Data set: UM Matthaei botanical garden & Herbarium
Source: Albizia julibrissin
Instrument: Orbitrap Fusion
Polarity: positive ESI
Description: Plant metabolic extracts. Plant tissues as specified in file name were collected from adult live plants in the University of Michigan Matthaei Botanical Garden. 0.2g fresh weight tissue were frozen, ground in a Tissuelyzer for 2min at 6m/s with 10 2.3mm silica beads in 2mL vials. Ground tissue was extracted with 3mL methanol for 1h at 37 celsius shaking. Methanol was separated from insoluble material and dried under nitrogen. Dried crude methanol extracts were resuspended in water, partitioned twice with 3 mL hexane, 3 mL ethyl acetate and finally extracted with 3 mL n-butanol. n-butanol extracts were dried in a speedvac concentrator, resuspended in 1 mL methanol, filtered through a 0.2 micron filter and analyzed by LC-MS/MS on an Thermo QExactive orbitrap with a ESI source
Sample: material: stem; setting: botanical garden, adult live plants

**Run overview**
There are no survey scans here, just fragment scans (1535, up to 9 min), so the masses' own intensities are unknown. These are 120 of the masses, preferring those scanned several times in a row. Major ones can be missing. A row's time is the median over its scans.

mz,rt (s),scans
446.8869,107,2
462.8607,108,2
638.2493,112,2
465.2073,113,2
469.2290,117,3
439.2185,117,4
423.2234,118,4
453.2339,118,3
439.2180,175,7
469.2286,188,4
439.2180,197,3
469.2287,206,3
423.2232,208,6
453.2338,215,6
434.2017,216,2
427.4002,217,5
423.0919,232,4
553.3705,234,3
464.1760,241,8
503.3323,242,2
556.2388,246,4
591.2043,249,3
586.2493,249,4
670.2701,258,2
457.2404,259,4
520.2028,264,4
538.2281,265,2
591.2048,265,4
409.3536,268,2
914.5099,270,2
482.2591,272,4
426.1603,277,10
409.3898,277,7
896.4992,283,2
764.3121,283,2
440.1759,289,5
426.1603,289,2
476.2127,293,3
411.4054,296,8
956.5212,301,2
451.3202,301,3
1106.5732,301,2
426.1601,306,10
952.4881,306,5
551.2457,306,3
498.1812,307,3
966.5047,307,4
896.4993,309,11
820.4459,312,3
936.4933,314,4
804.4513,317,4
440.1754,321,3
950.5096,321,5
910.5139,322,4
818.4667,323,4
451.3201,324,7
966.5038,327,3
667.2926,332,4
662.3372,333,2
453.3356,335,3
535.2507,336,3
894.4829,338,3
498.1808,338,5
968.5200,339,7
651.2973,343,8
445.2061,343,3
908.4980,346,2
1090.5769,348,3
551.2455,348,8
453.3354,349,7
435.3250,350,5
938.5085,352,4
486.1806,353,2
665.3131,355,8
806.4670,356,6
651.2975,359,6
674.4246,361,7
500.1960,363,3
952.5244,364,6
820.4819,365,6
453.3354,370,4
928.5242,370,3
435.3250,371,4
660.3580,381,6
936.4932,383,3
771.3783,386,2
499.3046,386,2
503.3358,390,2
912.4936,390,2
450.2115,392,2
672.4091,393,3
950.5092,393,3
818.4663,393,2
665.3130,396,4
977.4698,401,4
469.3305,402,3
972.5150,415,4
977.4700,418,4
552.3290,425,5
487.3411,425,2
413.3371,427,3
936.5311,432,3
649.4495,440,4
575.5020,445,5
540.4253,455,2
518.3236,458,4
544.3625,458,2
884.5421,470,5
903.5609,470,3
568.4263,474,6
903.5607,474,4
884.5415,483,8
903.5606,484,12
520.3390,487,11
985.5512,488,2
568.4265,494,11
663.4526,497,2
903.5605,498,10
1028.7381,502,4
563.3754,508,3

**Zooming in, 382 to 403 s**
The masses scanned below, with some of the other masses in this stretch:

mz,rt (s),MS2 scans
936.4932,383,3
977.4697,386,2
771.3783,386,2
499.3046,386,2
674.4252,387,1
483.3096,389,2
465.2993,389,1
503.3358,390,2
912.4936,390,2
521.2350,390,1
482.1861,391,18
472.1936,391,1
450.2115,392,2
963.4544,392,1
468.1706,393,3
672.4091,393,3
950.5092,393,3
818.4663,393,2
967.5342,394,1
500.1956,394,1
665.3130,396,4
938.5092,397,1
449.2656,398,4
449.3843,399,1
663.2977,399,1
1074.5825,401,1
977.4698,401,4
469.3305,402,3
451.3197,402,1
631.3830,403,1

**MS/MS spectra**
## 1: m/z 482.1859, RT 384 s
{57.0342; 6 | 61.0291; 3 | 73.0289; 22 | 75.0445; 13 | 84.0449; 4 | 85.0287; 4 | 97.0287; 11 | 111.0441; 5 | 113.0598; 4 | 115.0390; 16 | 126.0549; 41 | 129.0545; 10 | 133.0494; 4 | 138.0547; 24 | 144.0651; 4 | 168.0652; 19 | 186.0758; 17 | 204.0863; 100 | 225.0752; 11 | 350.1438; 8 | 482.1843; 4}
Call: Ion formula C19H32NO13+; adduct and structure open. (p = 1.00). Likely class: Organooxygen compounds.
Peak formulas, by exact mass: 57.0342: C3H5O+; 73.0289: C3H5O2+; 75.0445: C3H7O2+; 97.0287: C5H5O2+; 111.0441: C6H7O2+; 115.0390: C5H7O3+; 126.0549: C6H8NO2+; 129.0545: C6H9O3+; 133.0494: C5H9O4+; 138.0547: C7H8NO2+; 168.0652: C8H10NO3+; 186.0758: C8H12NO4+; 204.0863: C8H14NO5+; 225.0752: C11H13O5+; 350.1438: C14H24NO9+; 482.1843: C19H32NO13+ (precursor)

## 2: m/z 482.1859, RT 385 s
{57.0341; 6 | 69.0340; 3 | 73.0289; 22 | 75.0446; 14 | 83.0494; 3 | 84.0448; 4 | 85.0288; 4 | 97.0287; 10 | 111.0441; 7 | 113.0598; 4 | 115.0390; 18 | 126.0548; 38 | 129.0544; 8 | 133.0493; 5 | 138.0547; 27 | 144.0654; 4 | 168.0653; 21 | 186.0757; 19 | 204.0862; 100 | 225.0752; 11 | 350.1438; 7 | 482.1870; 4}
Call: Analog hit: Glycan Le-A Trisaccharide | CC(=O)NC1C(O)OC(CO)C(OC2OC(C)C(O)C(O)C2O)C1OC1OC(CO)C(O)C(O)C1O | [M+H-H2O]+ | delta -30.0106 | -CH2O. Ion formula C19H32NO13+. The link is tentative.
Peak formulas, by exact mass: 97.0287: C5H5O2+; 111.0441: C6H7O2+; 115.0390: C5H7O3+; 126.0548: C6H8NO2+; 138.0547: C7H8NO2+; 144.0654: C6H10NO3+; 168.0653: C8H10NO3+; 186.0757: C8H12NO4+; 204.0862: C8H14NO5+; 482.1870: C19H32NO13+ (precursor)

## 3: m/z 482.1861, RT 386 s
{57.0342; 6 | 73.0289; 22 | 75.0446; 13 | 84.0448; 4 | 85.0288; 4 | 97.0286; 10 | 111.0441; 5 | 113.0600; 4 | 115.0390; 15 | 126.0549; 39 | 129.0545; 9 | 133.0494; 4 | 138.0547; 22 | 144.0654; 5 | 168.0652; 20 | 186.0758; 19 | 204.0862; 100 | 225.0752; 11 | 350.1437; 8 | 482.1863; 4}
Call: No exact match. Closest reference: Glycan Le-A Trisaccharide, CC(=O)NC1C(O)OC(CO)C(OC2OC(C)C(O)C(O)C2O)C1OC1OC(CO)C(O)C(O)C1O ([M+H-H2O]+ 512.1974), shifted by -30.0106 (-CH2O). Ion formula C19H32NO13+. Treat the relationship as a lead only.
Peak formulas, by exact mass: 97.0286: C5H5O2+; 111.0441: C6H7O2+; 115.0390: C5H7O3+; 126.0549: C6H8NO2+; 138.0547: C7H8NO2+; 144.0654: C6H10NO3+; 168.0652: C8H10NO3+; 186.0758: C8H12NO4+; 204.0862: C8H14NO5+; 482.1863: C19H32NO13+ (precursor)

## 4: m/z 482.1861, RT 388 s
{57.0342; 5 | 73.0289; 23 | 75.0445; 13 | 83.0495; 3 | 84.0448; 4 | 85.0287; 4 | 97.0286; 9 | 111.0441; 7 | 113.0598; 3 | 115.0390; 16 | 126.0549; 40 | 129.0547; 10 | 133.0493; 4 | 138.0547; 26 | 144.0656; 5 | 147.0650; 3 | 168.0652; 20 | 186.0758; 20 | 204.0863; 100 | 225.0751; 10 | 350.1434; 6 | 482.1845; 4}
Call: Level 3: related to the [M+H-H2O]+ ion of Glycan Le-A Trisaccharide, CC(=O)NC1C(O)OC(CO)C(OC2OC(C)C(O)C(O)C2O)C1OC1OC(CO)C(O)C(O)C1O, with -CH2O (-30.0106 Da). Ion formula C19H32NO13+. The link is tentative.
Peak formulas, by exact mass: 97.0286: C5H5O2+; 111.0441: C6H7O2+; 115.0390: C5H7O3+; 126.0549: C6H8NO2+; 138.0547: C7H8NO2+; 144.0656: C6H10NO3+; 168.0652: C8H10NO3+; 186.0758: C8H12NO4+; 204.0863: C8H14NO5+; 482.1845: C19H32NO13+ (precursor)

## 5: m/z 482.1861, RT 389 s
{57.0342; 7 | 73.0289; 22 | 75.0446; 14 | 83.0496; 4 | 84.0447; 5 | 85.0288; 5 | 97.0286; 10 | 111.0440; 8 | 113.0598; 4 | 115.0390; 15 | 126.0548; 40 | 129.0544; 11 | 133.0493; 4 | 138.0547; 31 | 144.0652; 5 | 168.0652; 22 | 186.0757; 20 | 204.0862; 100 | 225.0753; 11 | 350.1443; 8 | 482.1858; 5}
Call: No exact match. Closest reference: Glycan Le-A Trisaccharide, CC(=O)NC1C(O)OC(CO)C(OC2OC(C)C(O)C(O)C2O)C1OC1OC(CO)C(O)C(O)C1O ([M+H-H2O]+ 512.1974), shifted by -30.0106 (-CH2O). Ion formula C19H32NO13+. The scaffold is a hypothesis.
Peak formulas, by exact mass: 97.0286: C5H5O2+; 111.0440: C6H7O2+; 115.0390: C5H7O3+; 126.0548: C6H8NO2+; 138.0547: C7H8NO2+; 144.0652: C6H10NO3+; 168.0652: C8H10NO3+; 186.0757: C8H12NO4+; 204.0862: C8H14NO5+; 482.1858: C19H32NO13+ (precursor)

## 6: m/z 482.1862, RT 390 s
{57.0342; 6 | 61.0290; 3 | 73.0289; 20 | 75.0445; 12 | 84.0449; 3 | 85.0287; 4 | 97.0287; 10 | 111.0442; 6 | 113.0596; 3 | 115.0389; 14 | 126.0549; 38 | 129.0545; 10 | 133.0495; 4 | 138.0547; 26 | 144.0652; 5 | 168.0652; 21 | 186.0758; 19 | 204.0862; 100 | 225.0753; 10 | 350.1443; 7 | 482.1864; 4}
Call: Level 3: related to the [M+H-H2O]+ ion of Glycan Le-A Trisaccharide, CC(=O)NC1C(O)OC(CO)C(OC2OC(C)C(O)C(O)C2O)C1OC1OC(CO)C(O)C(O)C1O, with -CH2O (-30.0106 Da). That gives C19H32NO13+. The link is tentative.
Peak formulas, by exact mass: 97.0287: C5H5O2+; 111.0442: C6H7O2+; 115.0389: C5H7O3+; 126.0549: C6H8NO2+; 138.0547: C7H8NO2+; 144.0652: C6H10NO3+; 168.0652: C8H10NO3+; 186.0758: C8H12NO4+; 204.0862: C8H14NO5+; 482.1864: C19H32NO13+ (precursor)

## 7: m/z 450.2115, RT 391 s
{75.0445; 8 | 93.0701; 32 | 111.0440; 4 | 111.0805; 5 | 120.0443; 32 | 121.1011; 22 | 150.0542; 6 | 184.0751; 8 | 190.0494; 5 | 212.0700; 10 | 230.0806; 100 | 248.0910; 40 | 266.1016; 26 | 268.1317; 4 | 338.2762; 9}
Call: Ranked ion formulas (unconfirmed): C23H32NO8+, score 0.87. If C23H32NO8+: peaks explained: 268.1317 C17H18NO2+, 266.1016 C13H16NO5+, 248.0910 C13H14NO4+, 230.0806 C13H12NO3+, 212.0700 C13H10NO2+, 190.0494 C10H8NO3+, 184.0751 C12H10NO+, 150.0542 C8H8NO2+, 121.1011 C9H13+, 120.0443 C7H6NO+, 111.0805 C7H11O+, 111.0440 C6H7O2+, 93.0701 C7H9+, 75.0445 C3H7O2+.

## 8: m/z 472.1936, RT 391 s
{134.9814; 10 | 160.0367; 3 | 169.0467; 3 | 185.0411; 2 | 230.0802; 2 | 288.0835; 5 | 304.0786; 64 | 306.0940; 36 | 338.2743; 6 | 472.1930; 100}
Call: Ranked ion formulas (unconfirmed): C23H31NNaO8+, score 0.36.

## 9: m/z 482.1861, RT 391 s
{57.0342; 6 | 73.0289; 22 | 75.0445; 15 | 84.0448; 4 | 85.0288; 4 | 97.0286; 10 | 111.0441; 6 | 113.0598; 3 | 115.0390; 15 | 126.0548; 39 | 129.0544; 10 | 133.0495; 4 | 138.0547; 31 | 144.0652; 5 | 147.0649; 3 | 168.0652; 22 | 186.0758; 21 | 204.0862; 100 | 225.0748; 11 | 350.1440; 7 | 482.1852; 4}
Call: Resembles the [M+H-H2O]+ spectrum of Glycan Le-A Trisaccharide (CC(=O)NC1C(O)OC(CO)C(OC2OC(C)C(O)C(O)C2O)C1OC1OC(CO)C(O)C(O)C1O, m/z 512.1974); the precursor differs by -CH2O. Ion formula C19H32NO13+. Treat the relationship as a lead only.
Peak formulas, by exact mass: 97.0286: C5H5O2+; 111.0441: C6H7O2+; 115.0390: C5H7O3+; 126.0548: C6H8NO2+; 138.0547: C7H8NO2+; 144.0652: C6H10NO3+; 168.0652: C8H10NO3+; 186.0758: C8H12NO4+; 204.0862: C8H14NO5+; 482.1852: C19H32NO13+ (precursor)

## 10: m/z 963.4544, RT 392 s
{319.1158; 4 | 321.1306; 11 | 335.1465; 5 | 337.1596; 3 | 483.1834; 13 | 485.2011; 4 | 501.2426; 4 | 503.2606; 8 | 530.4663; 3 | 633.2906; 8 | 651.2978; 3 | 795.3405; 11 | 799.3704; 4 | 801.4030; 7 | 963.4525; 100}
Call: Best ion formula, uncertain: C47H72NaO19+. (p = 0.73).
Peak formulas, by exact mass: 321.1306: C15H22NaO6+; 335.1465: C16H24NaO6+; 337.1596: C25H21O+; 501.2426: C35H33O3+; 503.2606: C26H40NaO8+; 801.4030: C41H62NaO14+; 963.4525: C47H72NaO19+ (precursor)

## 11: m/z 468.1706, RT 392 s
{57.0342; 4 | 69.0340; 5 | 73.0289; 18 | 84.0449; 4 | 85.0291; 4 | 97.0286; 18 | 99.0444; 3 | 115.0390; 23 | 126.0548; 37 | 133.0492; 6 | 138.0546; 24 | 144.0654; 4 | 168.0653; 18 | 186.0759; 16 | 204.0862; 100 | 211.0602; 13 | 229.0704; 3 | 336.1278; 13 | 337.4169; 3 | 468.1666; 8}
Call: Ion formula C18H30NO13+; adduct and structure open. (p = 0.97). Likely class: Organooxygen compounds.
Peak formulas, by exact mass: 57.0342: C3H5O+; 69.0340: C4H5O+; 73.0289: C3H5O2+; 84.0449: C4H6NO+; 97.0286: C5H5O2+; 115.0390: C5H7O3+; 126.0548: C6H8NO2+; 133.0492: C5H9O4+; 138.0546: C7H8NO2+; 144.0654: C6H10NO3+; 168.0653: C8H10NO3+; 186.0759: C8H12NO4+; 204.0862: C8H14NO5+; 211.0602: C10H11O5+; 336.1278: C13H22NO9+; 468.1666: C18H30NO13+ (precursor)

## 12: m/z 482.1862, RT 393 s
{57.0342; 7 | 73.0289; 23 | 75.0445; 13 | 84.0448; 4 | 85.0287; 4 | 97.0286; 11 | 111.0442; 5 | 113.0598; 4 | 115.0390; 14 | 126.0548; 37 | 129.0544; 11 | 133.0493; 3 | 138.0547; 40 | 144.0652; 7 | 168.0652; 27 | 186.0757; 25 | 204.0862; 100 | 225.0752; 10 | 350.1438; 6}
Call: Level 3: related to the [M+H-H2O]+ ion of Glycan Le-A Trisaccharide, CC(=O)NC1C(O)OC(CO)C(OC2OC(C)C(O)C(O)C2O)C1OC1OC(CO)C(O)C(O)C1O, with -CH2O (-30.0106 Da). Ion formula C19H32NO13+. The link is tentative.
Peak formulas, by exact mass: 97.0286: C5H5O2+; 111.0442: C6H7O2+; 115.0390: C5H7O3+; 126.0548: C6H8NO2+; 138.0547: C7H8NO2+; 144.0652: C6H10NO3+; 168.0652: C8H10NO3+; 186.0757: C8H12NO4+; 204.0862: C8H14NO5+

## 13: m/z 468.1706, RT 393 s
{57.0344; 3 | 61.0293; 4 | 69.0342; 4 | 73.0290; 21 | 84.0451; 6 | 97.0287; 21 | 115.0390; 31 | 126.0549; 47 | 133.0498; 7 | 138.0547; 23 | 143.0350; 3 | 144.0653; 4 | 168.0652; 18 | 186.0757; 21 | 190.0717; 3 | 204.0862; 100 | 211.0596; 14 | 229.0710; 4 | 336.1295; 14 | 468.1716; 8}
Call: Ion formula C18H30NO13+; adduct and structure open. (p = 0.97). Likely class: Organooxygen compounds.
Peak formulas, by exact mass: 61.0293: C2H5O2+; 69.0342: C4H5O+; 73.0290: C3H5O2+; 84.0451: C4H6NO+; 97.0287: C5H5O2+; 115.0390: C5H7O3+; 126.0549: C6H8NO2+; 133.0498: C5H9O4+; 138.0547: C7H8NO2+; 168.0652: C8H10NO3+; 186.0757: C8H12NO4+; 204.0862: C8H14NO5+; 211.0596: C10H11O5+; 336.1295: C13H22NO9+; 468.1716: C18H30NO13+ (precursor)

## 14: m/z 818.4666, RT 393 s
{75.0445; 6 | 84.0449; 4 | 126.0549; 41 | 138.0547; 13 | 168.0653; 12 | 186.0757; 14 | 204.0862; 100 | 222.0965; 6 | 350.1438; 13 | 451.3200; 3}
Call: Best ion formula, uncertain: C42H69NNaO13+. Another ion of the same compound would help confirm this. (p = 0.81).
Peak formulas, by exact mass: 75.0445: C3H7O2+; 84.0449: C4H6NO+; 126.0549: C6H8NO2+; 138.0547: C7H8NO2+; 168.0653: C8H10NO3+; 186.0757: C8H12NO4+; 204.0862: C8H14NO5+; 222.0965: C8H16NO6+; 350.1438: C14H24NO9+

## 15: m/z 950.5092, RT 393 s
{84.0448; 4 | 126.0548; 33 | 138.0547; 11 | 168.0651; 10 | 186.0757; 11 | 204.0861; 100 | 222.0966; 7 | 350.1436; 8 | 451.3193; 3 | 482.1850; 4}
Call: Best ion formula, uncertain: C49H76NO17+. (p = 0.64).
Peak formulas, by exact mass: 84.0448: C4H6NO+; 126.0548: C6H8NO2+; 138.0547: C7H8NO2+; 168.0651: C8H10NO3+; 186.0757: C8H12NO4+; 204.0861: C8H14NO5+; 222.0966: C8H16NO6+; 350.1436: C14H24NO9+; 482.1850: C19H32NO13+

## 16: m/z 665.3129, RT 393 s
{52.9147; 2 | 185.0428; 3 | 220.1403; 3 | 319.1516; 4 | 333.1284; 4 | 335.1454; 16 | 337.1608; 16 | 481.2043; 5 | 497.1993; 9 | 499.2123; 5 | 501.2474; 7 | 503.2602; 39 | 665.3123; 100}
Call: Ion C32H50NaO13+, likely [M+Na]+ of C32H50O13; structure open. (p = 0.97).
Peak formulas, by exact mass: 185.0428: C6H10NaO5+; 319.1516: C16H24NaO5+; 333.1284: C25H17O+; 335.1454: C16H24NaO6+; 337.1608: C16H26NaO6+; 499.2123: C22H36NaO11+; 501.2474: C26H38NaO8+; 503.2602: C26H40NaO8+; 665.3123: C32H50NaO13+ (precursor)

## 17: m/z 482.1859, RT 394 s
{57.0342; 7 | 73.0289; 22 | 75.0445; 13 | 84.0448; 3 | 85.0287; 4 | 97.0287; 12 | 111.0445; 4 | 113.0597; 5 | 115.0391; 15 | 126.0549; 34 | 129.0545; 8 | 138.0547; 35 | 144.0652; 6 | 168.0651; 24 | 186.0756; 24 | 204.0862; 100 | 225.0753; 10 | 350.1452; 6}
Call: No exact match. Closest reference: Glycan Le-A Trisaccharide, CC(=O)NC1C(O)OC(CO)C(OC2OC(C)C(O)C(O)C2O)C1OC1OC(CO)C(O)C(O)C1O ([M+H-H2O]+ 512.1974), shifted by -30.0106 (-CH2O). That gives C19H32NO13+. The link is tentative.
Peak formulas, by exact mass: 97.0287: C5H5O2+; 111.0445: C6H7O2+; 115.0391: C5H7O3+; 126.0549: C6H8NO2+; 138.0547: C7H8NO2+; 144.0652: C6H10NO3+; 168.0651: C8H10NO3+; 186.0756: C8H12NO4+; 204.0862: C8H14NO5+

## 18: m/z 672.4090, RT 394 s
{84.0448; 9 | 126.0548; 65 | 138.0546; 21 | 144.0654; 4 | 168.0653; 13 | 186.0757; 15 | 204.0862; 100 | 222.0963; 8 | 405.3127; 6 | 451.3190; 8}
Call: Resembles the [M+H]+ spectrum of 3-[(2-Acetamido-2-deoxyhexopyranosyl)oxy]-16-hydroxyolean-12-en-28-oic acid (CC(O)=NC1C(OC2CCC3(C)C(CCC4(C)C3CC=C3C5CC(C)(C)CCC5(C(=O)O)C(O)CC34C)C2(C)C)OC(CO)C(O)C1O, m/z 676.4419); the precursor differs by -H4. So [M+H]+ of C38H57NO9. Treat the relationship as a lead only.
Peak formulas, by exact mass: 84.0448: C4H6NO+; 126.0548: C6H8NO2+; 138.0546: C7H8NO2+; 144.0654: C6H10NO3+; 168.0653: C8H10NO3+; 186.0757: C8H12NO4+; 204.0862: C8H14NO5+; 222.0963: C8H16NO6+; 405.3127: C29H41O+; 451.3190: C30H43O3+

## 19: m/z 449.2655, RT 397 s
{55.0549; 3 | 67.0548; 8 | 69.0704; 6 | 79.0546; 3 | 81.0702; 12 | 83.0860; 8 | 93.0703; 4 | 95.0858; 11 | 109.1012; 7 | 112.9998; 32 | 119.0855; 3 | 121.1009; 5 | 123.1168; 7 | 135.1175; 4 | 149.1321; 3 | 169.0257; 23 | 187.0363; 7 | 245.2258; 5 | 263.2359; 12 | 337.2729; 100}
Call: Ion C22H42O7P+, likely [M+H]+ of C22H41O7P; structure open. (p = 0.95). Likely class: Glycerophospholipids.
Possible structures for C22H41O7P [M+H]+ (probability): 44% CCCCCC=CCC=CCCCCCCCC(=O)OCC(O)COP(=O)(O)OC; 5% CCCCCC=CCC=CCCCCCCCC(=O)OC(CO)COP(=O)(O)OC (in silico); 51% something else
Peak formulas, by exact mass: 67.0548: C5H7+; 69.0704: C5H9+; 81.0702: C6H9+; 83.0860: C6H11+; 93.0703: C7H9+; 95.0858: C7H11+; 109.1012: C8H13+; 112.9998: CH6O4P+; 121.1009: C9H13+; 123.1168: C9H15+; 169.0257: C4H10O5P+; 187.0363: C4H12O6P+; 245.2258: C18H29+; 263.2359: C18H31O+; 337.2729: C21H37O3+

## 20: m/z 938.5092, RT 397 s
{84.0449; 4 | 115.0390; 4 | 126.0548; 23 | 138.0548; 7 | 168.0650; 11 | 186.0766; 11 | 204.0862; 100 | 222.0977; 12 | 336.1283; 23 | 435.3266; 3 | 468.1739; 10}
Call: [M+H]+ of C48H75NO17; a weak lead is CC(=O)NC1C(OC2CCC3(C)C(CCC4(C)C3CC=C3C5CC(C)(C)C6CC5(C(=O)O6)C(O)CC34C)C2(C)C)OC(COC2OCC(O)C(O)C2OC2OCC(O)C(O)C2O)C(O)C1O or something close to it. (p = 0.53). Likely class: Prenol lipids.
Possible structures for C48H75NO17 [M+H]+ (probability): 18% CC(=O)NC1C(OC2CCC3(C)C(CCC4(C)C3CC=C3C5CC(C)(C)C6CC5(C(=O)O6)C(O)CC34C)C2(C)C)OC(COC2OCC(O)C(O)C2OC2OCC(O)C(O)C2O)C(O)C1O; 82% something else
Peak formulas, by exact mass: 84.0449: C4H6NO+; 126.0548: C6H8NO2+; 138.0548: C7H8NO2+; 168.0650: C8H10NO3+; 186.0766: C8H12NO4+; 204.0862: C8H14NO5+; 222.0977: C8H16NO6+; 336.1283: C13H22NO9+; 468.1739: C36H22N+

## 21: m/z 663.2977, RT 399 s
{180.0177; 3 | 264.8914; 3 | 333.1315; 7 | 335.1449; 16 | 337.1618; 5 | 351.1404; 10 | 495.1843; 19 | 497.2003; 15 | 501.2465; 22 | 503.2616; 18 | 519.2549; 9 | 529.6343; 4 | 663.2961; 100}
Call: Ion C32H48NaO13+, likely [M+Na]+ of C32H48O13; structure open. (p = 0.97).
Peak formulas, by exact mass: 335.1449: C16H24NaO6+; 337.1618: C16H26NaO6+; 351.1404: C16H24NaO7+; 501.2465: C26H38NaO8+; 519.2549: C26H40NaO9+; 663.2961: C32H48NaO13+ (precursor)

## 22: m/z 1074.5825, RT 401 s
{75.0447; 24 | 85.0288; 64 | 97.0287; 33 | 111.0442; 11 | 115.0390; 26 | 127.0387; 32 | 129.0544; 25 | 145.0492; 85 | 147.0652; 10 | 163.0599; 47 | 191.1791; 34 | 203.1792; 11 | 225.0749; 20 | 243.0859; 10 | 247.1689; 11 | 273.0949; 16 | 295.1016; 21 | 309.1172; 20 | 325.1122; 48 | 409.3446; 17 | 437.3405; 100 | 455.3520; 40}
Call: Ion C53H88NO21+, likely [M+NH4]+ of C53H84O21; structure open. (p = 0.75).
Peak formulas, by exact mass: 75.0447: C3H7O2+; 85.0288: C4H5O2+; 97.0287: C5H5O2+; 111.0442: C6H7O2+; 115.0390: C5H7O3+; 127.0387: C6H7O3+; 129.0544: C6H9O3+; 145.0492: C6H9O4+; 147.0652: C6H11O4+; 163.0599: C6H11O5+; 191.1791: C14H23+; 203.1792: C15H23+; 225.0749: C11H13O5+; 243.0859: C11H15O6+; 247.1689: C16H23O2+; 295.1016: C11H19O9+; 309.1172: C12H21O9+; 325.1122: C12H21O10+; 409.3446: C29H45O+; 437.3405: C30H45O2+; 455.3520: C30H47O3+

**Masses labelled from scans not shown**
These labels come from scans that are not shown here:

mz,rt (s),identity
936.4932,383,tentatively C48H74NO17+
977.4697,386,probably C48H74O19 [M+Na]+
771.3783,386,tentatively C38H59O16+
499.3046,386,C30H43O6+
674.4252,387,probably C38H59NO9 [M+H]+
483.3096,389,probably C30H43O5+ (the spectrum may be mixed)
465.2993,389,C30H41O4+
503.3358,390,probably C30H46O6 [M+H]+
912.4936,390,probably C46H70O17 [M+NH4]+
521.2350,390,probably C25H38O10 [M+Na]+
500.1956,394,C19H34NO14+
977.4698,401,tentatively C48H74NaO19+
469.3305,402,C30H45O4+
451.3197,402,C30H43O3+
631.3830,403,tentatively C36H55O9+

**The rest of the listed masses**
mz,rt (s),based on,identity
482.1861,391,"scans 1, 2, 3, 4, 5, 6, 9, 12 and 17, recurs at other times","C19H32NO13+ (perhaps background, or a peak's tail)"
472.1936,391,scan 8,unknown
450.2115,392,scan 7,unknown
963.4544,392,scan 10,tentatively C47H72NaO19+
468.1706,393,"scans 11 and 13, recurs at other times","C18H30NO13+ (perhaps background, or a peak's tail)"
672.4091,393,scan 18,probably C38H57NO9 [M+H]+
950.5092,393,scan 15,tentatively C49H76NO17+
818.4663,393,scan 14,tentatively C42H69NNaO13+
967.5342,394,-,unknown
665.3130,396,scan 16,probably C32H50O13 [M+Na]+
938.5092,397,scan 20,"tentatively CC(=O)NC1C(OC2CCC3(C)C(CCC4(C)C3CC=C3C5CC(C)(C)C6CC5(C(=O)O6)C(O)CC34C)C2(C)C)OC(COC2OCC(O)C(O)C2OC2OCC(O)C(O)C2O)C(O)C1O or an isomer, C48H75NO17 [M+H]+"
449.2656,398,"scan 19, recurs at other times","probably C22H41O7P [M+H]+ (perhaps background, or a peak's tail)"
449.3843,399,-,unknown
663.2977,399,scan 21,probably C32H48O13 [M+Na]+
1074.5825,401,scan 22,probably C53H84O21 [M+NH4]+